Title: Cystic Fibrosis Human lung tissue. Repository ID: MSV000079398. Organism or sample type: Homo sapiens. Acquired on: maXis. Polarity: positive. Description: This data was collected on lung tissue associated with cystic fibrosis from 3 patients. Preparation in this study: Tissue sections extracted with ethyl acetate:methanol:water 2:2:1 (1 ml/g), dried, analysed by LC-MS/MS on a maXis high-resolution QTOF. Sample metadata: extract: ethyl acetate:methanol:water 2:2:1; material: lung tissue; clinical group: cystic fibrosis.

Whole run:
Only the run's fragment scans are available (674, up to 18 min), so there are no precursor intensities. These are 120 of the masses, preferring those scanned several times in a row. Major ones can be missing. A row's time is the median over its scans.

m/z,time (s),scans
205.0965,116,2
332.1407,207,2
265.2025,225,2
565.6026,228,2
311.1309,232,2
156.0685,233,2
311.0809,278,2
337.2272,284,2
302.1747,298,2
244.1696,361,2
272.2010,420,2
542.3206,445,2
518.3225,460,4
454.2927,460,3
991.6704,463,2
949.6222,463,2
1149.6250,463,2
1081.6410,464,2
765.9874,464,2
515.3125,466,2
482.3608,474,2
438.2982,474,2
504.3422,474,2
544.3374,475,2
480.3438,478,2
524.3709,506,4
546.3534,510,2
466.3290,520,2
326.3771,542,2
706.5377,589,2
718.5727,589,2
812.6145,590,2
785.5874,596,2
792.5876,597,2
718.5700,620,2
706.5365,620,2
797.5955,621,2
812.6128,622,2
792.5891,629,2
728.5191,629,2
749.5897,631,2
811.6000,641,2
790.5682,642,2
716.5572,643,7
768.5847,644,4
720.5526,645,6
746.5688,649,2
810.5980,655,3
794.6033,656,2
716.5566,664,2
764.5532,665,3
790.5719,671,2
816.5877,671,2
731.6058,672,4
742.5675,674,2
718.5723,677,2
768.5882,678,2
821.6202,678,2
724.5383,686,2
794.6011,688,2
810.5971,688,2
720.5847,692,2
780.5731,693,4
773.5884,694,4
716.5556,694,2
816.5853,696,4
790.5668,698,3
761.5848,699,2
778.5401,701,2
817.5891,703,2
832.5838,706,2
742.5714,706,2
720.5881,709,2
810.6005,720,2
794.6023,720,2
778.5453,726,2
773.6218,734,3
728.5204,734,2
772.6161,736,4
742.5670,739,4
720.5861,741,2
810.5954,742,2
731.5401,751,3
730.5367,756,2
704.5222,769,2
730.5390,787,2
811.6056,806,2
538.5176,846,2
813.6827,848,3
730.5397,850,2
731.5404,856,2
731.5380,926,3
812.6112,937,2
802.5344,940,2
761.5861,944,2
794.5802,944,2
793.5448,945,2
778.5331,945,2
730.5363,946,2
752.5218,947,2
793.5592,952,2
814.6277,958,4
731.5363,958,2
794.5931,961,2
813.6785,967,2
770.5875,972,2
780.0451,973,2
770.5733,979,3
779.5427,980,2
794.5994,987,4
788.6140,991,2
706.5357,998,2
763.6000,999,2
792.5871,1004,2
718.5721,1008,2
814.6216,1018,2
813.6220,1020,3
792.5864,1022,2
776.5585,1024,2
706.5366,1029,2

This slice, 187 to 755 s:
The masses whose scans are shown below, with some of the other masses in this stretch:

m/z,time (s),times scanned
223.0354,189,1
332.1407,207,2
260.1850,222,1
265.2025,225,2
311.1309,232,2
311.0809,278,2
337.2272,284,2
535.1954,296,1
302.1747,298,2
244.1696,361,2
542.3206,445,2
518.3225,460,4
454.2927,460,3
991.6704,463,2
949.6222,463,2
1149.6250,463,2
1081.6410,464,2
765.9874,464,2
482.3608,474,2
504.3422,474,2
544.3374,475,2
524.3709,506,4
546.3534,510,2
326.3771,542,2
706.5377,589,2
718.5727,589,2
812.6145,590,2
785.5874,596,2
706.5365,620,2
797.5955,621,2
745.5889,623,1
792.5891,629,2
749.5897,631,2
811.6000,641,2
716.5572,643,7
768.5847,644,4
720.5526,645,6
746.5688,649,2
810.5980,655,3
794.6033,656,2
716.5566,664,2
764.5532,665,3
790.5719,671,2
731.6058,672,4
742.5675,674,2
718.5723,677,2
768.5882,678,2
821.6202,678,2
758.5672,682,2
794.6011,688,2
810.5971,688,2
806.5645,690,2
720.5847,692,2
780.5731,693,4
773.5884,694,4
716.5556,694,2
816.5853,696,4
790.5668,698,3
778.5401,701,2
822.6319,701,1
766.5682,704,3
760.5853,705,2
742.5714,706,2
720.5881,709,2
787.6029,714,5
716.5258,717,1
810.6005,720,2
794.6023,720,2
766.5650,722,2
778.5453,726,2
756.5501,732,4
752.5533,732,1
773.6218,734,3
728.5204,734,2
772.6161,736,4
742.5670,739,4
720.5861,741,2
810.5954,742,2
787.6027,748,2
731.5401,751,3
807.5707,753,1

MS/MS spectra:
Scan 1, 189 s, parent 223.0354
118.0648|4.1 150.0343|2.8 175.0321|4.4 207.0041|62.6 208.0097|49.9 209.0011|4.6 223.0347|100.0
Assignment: Formula candidates: C9H7N2O5+ 0.58. Top candidate: [M+H]+ of C9H6N2O5.

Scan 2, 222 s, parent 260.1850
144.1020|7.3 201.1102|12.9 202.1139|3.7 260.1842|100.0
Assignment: Tentative composition C13H26NO4+. A better scan would help confirm this.

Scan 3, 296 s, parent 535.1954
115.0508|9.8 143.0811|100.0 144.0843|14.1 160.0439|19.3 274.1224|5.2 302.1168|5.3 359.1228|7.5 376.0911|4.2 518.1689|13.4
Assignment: Likely piperacillin, CCN1CCN(C(=O)NC(C(=O)NC2C(=O)N3C2SC(C)(C)C3C(=O)O)c2ccccc2)C(=O)C1=O or a close isomer (C23H27N5O7S, [M+NH4]+). Class: Carboxylic acids and derivatives.
Assigned peaks: 518.1689: C23H28N5O7S+ (loss of NH3) | 160.0439: C6H10NO2S+ | 143.0811: C6H11N2O2+ | 115.0508: C4H7N2O2+

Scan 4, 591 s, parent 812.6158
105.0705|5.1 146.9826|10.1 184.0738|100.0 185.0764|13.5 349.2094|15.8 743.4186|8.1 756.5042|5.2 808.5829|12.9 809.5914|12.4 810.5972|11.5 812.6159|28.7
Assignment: Likely formula C46H86NO8P ([M+H]+, ion C46H87NO8P+). Class: Glycerophospholipids.
Assigned peaks: 812.6159: precursor | 105.0705: C8H9+

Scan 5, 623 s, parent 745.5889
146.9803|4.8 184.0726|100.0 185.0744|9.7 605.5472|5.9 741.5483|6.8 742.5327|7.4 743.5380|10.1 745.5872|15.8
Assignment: Tentative composition C41H82N2O7P+. A better scan would help confirm this.

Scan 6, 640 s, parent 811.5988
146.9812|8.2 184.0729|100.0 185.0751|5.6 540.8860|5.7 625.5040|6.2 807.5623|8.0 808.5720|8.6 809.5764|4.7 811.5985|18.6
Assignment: Tentatively the lipid PC 38:4 (C46H84NO8P, [M+H]+). The selected precursor is its M+1 isotope peak.

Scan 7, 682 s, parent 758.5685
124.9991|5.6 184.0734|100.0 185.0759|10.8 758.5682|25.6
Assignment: [M+H]+ of PC 34:2, C42H80NO8P.

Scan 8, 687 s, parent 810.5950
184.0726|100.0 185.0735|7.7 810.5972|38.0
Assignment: Likely formula C46H84NO8P ([M+H]+, ion C46H85NO8P+). Class: Glycerophospholipids.

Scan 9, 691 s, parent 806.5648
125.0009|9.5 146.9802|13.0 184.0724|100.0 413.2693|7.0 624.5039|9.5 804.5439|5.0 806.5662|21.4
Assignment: Likely formula C46H80NO8P ([M+H]+, ion C46H81NO8P+). Class: Glycerophospholipids.

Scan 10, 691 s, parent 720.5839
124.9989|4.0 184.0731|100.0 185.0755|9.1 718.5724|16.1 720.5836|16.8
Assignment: [M+H]+ of PC O-32:0, C40H82NO7P.

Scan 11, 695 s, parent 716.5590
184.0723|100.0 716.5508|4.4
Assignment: ether phosphatidylcholine; PC O-32:2; C40H78NO7P; [M+H]+.

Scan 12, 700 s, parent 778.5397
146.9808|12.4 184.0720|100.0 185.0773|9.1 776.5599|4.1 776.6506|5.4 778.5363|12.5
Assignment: Likely formula C44H76NO8P ([M+H]+, ion C44H77NO8P+). Class: Glycerophospholipids.

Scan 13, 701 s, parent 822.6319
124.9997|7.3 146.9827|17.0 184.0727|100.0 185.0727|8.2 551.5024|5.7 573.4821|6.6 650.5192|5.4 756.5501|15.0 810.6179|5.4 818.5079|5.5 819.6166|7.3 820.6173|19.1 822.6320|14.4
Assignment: Likely formula C48H88NO7P ([M+H]+, ion C48H89NO7P+). A better scan would help confirm this.
Assigned peaks: 822.6320: precursor | 551.5024: C35H67O4+

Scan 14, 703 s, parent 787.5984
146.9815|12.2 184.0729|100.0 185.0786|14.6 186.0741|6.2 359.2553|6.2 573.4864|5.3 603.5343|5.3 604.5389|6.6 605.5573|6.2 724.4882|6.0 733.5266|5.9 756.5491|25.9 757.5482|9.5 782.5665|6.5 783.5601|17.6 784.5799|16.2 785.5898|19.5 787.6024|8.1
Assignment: Tentative composition C43H84N2O8P+.
Assigned peaks: 787.6024: precursor | 757.5482: C41H78N2O8P+ (loss of C2H6) | 756.5491: C42H79NO8P+ (loss of CH5N)

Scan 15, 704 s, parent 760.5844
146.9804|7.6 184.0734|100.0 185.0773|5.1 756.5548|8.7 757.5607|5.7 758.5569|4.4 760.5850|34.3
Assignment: Likely formula C42H82NO8P ([M+H]+, ion C42H83NO8P+). Class: Glycerophospholipids.

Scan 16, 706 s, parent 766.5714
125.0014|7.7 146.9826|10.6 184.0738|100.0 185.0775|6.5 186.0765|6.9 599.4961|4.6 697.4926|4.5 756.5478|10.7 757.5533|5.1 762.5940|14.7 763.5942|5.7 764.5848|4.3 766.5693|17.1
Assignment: Ion formula C44H81NO7P+; adduct and structure open. Class: Glycerophospholipids.

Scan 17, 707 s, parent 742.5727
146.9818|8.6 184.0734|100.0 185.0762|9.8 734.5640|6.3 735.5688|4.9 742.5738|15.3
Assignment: Ion formula C40H82NNaO7P+; adduct and structure open. Class: Glycerophospholipids. This ion alone may not settle the call.

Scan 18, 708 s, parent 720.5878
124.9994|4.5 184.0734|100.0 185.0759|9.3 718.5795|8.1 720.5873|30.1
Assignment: [M+H]+ of PC O-32:0, C40H82NO7P (rule-based lipid annotation).

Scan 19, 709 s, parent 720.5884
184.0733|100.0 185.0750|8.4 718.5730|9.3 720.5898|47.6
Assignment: [M+H]+ of PC O-32:0, C40H82NO7P (rule-based lipid annotation).

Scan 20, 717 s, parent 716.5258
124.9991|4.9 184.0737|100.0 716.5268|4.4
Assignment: Likely formula C39H74NO8P ([M+H]+, ion C39H75NO8P+). Class: Glycerophospholipids.

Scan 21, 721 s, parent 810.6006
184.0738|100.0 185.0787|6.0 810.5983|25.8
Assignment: Likely formula C46H84NO8P ([M+H]+, ion C46H85NO8P+). Class: Glycerophospholipids.

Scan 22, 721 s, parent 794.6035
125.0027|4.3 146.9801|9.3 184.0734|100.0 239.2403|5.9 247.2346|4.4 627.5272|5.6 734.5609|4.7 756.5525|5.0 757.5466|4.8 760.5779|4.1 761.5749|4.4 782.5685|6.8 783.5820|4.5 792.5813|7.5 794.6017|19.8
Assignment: Likely formula C46H84NO7P ([M+H]+, ion C46H85NO7P+). Class: Glycerophospholipids. A better scan would help confirm this.

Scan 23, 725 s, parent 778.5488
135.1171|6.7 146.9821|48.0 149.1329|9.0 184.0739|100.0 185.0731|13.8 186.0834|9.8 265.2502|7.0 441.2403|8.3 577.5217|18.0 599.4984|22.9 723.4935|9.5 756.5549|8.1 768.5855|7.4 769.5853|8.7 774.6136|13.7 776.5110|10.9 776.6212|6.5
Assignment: No annotation.

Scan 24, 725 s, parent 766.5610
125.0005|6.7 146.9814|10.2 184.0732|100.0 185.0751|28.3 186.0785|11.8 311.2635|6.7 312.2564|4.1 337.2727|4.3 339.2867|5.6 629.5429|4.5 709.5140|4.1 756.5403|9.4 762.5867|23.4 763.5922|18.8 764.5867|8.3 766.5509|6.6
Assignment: Likely formula C40H80NO10P ([M+H]+, ion C40H81NO10P+). Class: Glycerophospholipids. A better scan would help confirm this.
Assigned peaks: 766.5509: precursor | 339.2867: C21H39O3+ | 337.2727: C21H37O3+

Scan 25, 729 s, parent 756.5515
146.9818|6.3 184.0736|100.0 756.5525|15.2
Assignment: Likely formula C42H78NO8P ([M+H]+, ion C42H79NO8P+). Class: Glycerophospholipids.

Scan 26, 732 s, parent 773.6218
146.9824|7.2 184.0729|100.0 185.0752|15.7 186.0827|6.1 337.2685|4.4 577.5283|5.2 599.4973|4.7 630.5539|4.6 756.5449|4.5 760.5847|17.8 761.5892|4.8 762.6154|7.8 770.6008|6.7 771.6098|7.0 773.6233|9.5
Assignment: Tentative composition C43H86N2O7P+. A better scan would help confirm this.

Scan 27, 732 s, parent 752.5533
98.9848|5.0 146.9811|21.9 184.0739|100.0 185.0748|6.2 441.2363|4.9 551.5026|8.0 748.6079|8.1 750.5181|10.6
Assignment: Tentative composition C43H79NO7P+. Class: Glycerophospholipids. A better scan would help confirm this.
Assigned peaks: 551.5026: C35H67O4+ | 441.2363: C23H38O6P+ | 98.9848: H4O4P+

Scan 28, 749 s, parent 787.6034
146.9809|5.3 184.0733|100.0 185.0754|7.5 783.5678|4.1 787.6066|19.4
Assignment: Ion formula C44H85NO8P+; adduct and structure open. Class: Glycerophospholipids. The selected precursor is its M+1 isotope peak.

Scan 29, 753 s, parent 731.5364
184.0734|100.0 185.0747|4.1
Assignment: Tentative composition C39H76N2O8P+.

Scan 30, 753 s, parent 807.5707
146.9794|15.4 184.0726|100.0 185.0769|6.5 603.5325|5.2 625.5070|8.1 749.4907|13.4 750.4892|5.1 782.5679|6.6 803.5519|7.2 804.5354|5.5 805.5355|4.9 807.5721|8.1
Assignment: Probably PC 38:6, C46H80NO8P, as [M+H]+. The selected precursor is its M+1 isotope peak.

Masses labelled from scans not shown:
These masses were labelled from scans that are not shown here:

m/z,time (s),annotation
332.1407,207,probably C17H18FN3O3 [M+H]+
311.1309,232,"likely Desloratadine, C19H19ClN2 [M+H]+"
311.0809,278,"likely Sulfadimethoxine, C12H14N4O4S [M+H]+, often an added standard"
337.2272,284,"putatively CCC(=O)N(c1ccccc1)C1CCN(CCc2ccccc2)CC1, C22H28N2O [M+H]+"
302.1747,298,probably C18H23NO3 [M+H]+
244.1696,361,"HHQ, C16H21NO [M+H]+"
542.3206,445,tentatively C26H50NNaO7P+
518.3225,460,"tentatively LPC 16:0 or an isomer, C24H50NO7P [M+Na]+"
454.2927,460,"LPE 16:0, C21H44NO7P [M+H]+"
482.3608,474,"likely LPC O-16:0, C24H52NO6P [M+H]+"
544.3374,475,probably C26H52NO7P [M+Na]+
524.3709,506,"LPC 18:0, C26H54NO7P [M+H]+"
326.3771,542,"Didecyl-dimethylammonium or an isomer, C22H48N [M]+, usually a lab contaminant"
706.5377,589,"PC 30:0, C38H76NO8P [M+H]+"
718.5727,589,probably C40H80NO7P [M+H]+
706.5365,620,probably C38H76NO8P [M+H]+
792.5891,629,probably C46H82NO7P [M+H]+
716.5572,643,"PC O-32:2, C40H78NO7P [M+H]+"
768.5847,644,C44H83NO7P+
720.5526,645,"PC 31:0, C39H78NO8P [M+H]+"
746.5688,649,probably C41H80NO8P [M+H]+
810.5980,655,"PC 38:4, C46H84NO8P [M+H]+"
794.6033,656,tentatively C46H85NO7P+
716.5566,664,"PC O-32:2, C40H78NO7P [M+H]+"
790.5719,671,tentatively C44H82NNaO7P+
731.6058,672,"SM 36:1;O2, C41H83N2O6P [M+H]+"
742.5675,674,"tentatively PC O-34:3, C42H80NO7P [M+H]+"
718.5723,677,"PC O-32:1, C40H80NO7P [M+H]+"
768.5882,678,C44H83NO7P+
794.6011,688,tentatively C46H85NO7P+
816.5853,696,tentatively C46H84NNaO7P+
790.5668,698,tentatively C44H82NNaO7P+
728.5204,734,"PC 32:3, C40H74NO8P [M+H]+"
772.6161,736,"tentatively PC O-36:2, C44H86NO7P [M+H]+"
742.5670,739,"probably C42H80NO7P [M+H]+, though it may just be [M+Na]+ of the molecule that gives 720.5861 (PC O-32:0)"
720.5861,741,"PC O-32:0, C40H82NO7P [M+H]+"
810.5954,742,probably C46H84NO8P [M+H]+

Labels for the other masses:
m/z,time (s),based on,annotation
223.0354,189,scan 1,not assigned
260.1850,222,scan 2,tentatively C13H26NO4+
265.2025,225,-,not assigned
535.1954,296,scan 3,"likely piperacillin or an isomer, C23H27N5O7S [M+NH4]+"
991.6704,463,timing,probably [2M+H]+ of the molecule that gives 518.3225 (tentatively LPC 16:0 or an isomer)
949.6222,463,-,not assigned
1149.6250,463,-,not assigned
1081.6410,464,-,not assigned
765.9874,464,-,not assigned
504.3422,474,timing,probably [M+Na]+ of the molecule that gives 482.3608 (likely LPC O-16:0)
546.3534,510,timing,probably [M+Na]+ of the molecule that gives 524.3709 (LPC 18:0)
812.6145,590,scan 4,probably C46H86NO8P [M+H]+
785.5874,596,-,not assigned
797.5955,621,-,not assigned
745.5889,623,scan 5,tentatively C41H82N2O7P+
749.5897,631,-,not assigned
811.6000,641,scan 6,perhaps an isotope peak of C46H85NO8P+
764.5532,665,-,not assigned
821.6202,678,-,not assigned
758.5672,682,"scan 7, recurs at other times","PC 34:2, C42H80NO8P [M+H]+ (perhaps background, or a peak's tail)"
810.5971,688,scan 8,probably C46H84NO8P [M+H]+
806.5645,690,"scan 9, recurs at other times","probably C46H80NO8P [M+H]+ (perhaps background, or a peak's tail)"
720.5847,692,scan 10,"PC O-32:0, C40H82NO7P [M+H]+"
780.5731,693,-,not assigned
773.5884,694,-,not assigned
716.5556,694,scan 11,"PC O-32:2, C40H78NO7P [M+H]+"
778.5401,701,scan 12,probably C44H76NO8P [M+H]+
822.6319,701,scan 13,probably C48H88NO7P [M+H]+
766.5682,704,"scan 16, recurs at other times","C44H81NO7P+ (perhaps background, or a peak's tail)"
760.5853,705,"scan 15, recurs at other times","probably C42H82NO8P [M+H]+ (perhaps background, or a peak's tail)"
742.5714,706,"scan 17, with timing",probably [M+Na]+ of the molecule that gives 720.5881 (PC O-32:0)
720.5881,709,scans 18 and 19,"PC O-32:0, C40H82NO7P [M+H]+"
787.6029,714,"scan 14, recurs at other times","tentatively C43H84N2O8P+ (perhaps background, or a peak's tail)"
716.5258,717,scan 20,probably C39H74NO8P [M+H]+
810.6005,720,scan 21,probably C46H84NO8P [M+H]+
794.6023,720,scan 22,probably C46H84NO7P [M+H]+
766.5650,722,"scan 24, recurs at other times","probably C40H80NO10P [M+H]+ (perhaps background, or a peak's tail)"
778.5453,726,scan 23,not assigned
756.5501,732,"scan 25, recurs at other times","probably C42H78NO8P [M+H]+ (perhaps background, or a peak's tail)"
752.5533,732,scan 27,tentatively C43H79NO7P+
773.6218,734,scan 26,tentatively C43H86N2O7P+
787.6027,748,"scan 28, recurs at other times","perhaps an isotope peak of C44H85NO8P+ (perhaps background, or a peak's tail)"
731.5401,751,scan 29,tentatively C39H76N2O8P+
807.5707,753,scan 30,perhaps an isotope peak of C46H81NO8P+

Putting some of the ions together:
- At 460 s, 2 masses probably come from one molecule, tentatively LPC 16:0 or an isomer (C24H50NO7P): 518.3225 [M+Na]+ and 991.6704 [2M+H]+.
- At 474 s, 2 masses probably come from one molecule, likely LPC O-16:0 (C24H52NO6P): 482.3608 [M+H]+ and 504.3422 [M+Na]+.
- At 506 s, 2 masses probably come from one molecule, LPC 18:0 (C26H54NO7P): 524.3709 [M+H]+ and 546.3534 [M+Na]+.
- At 709 s, 2 masses probably come from one molecule, PC O-32:0 (C40H82NO7P): 720.5881 [M+H]+ and 742.5714 [M+Na]+.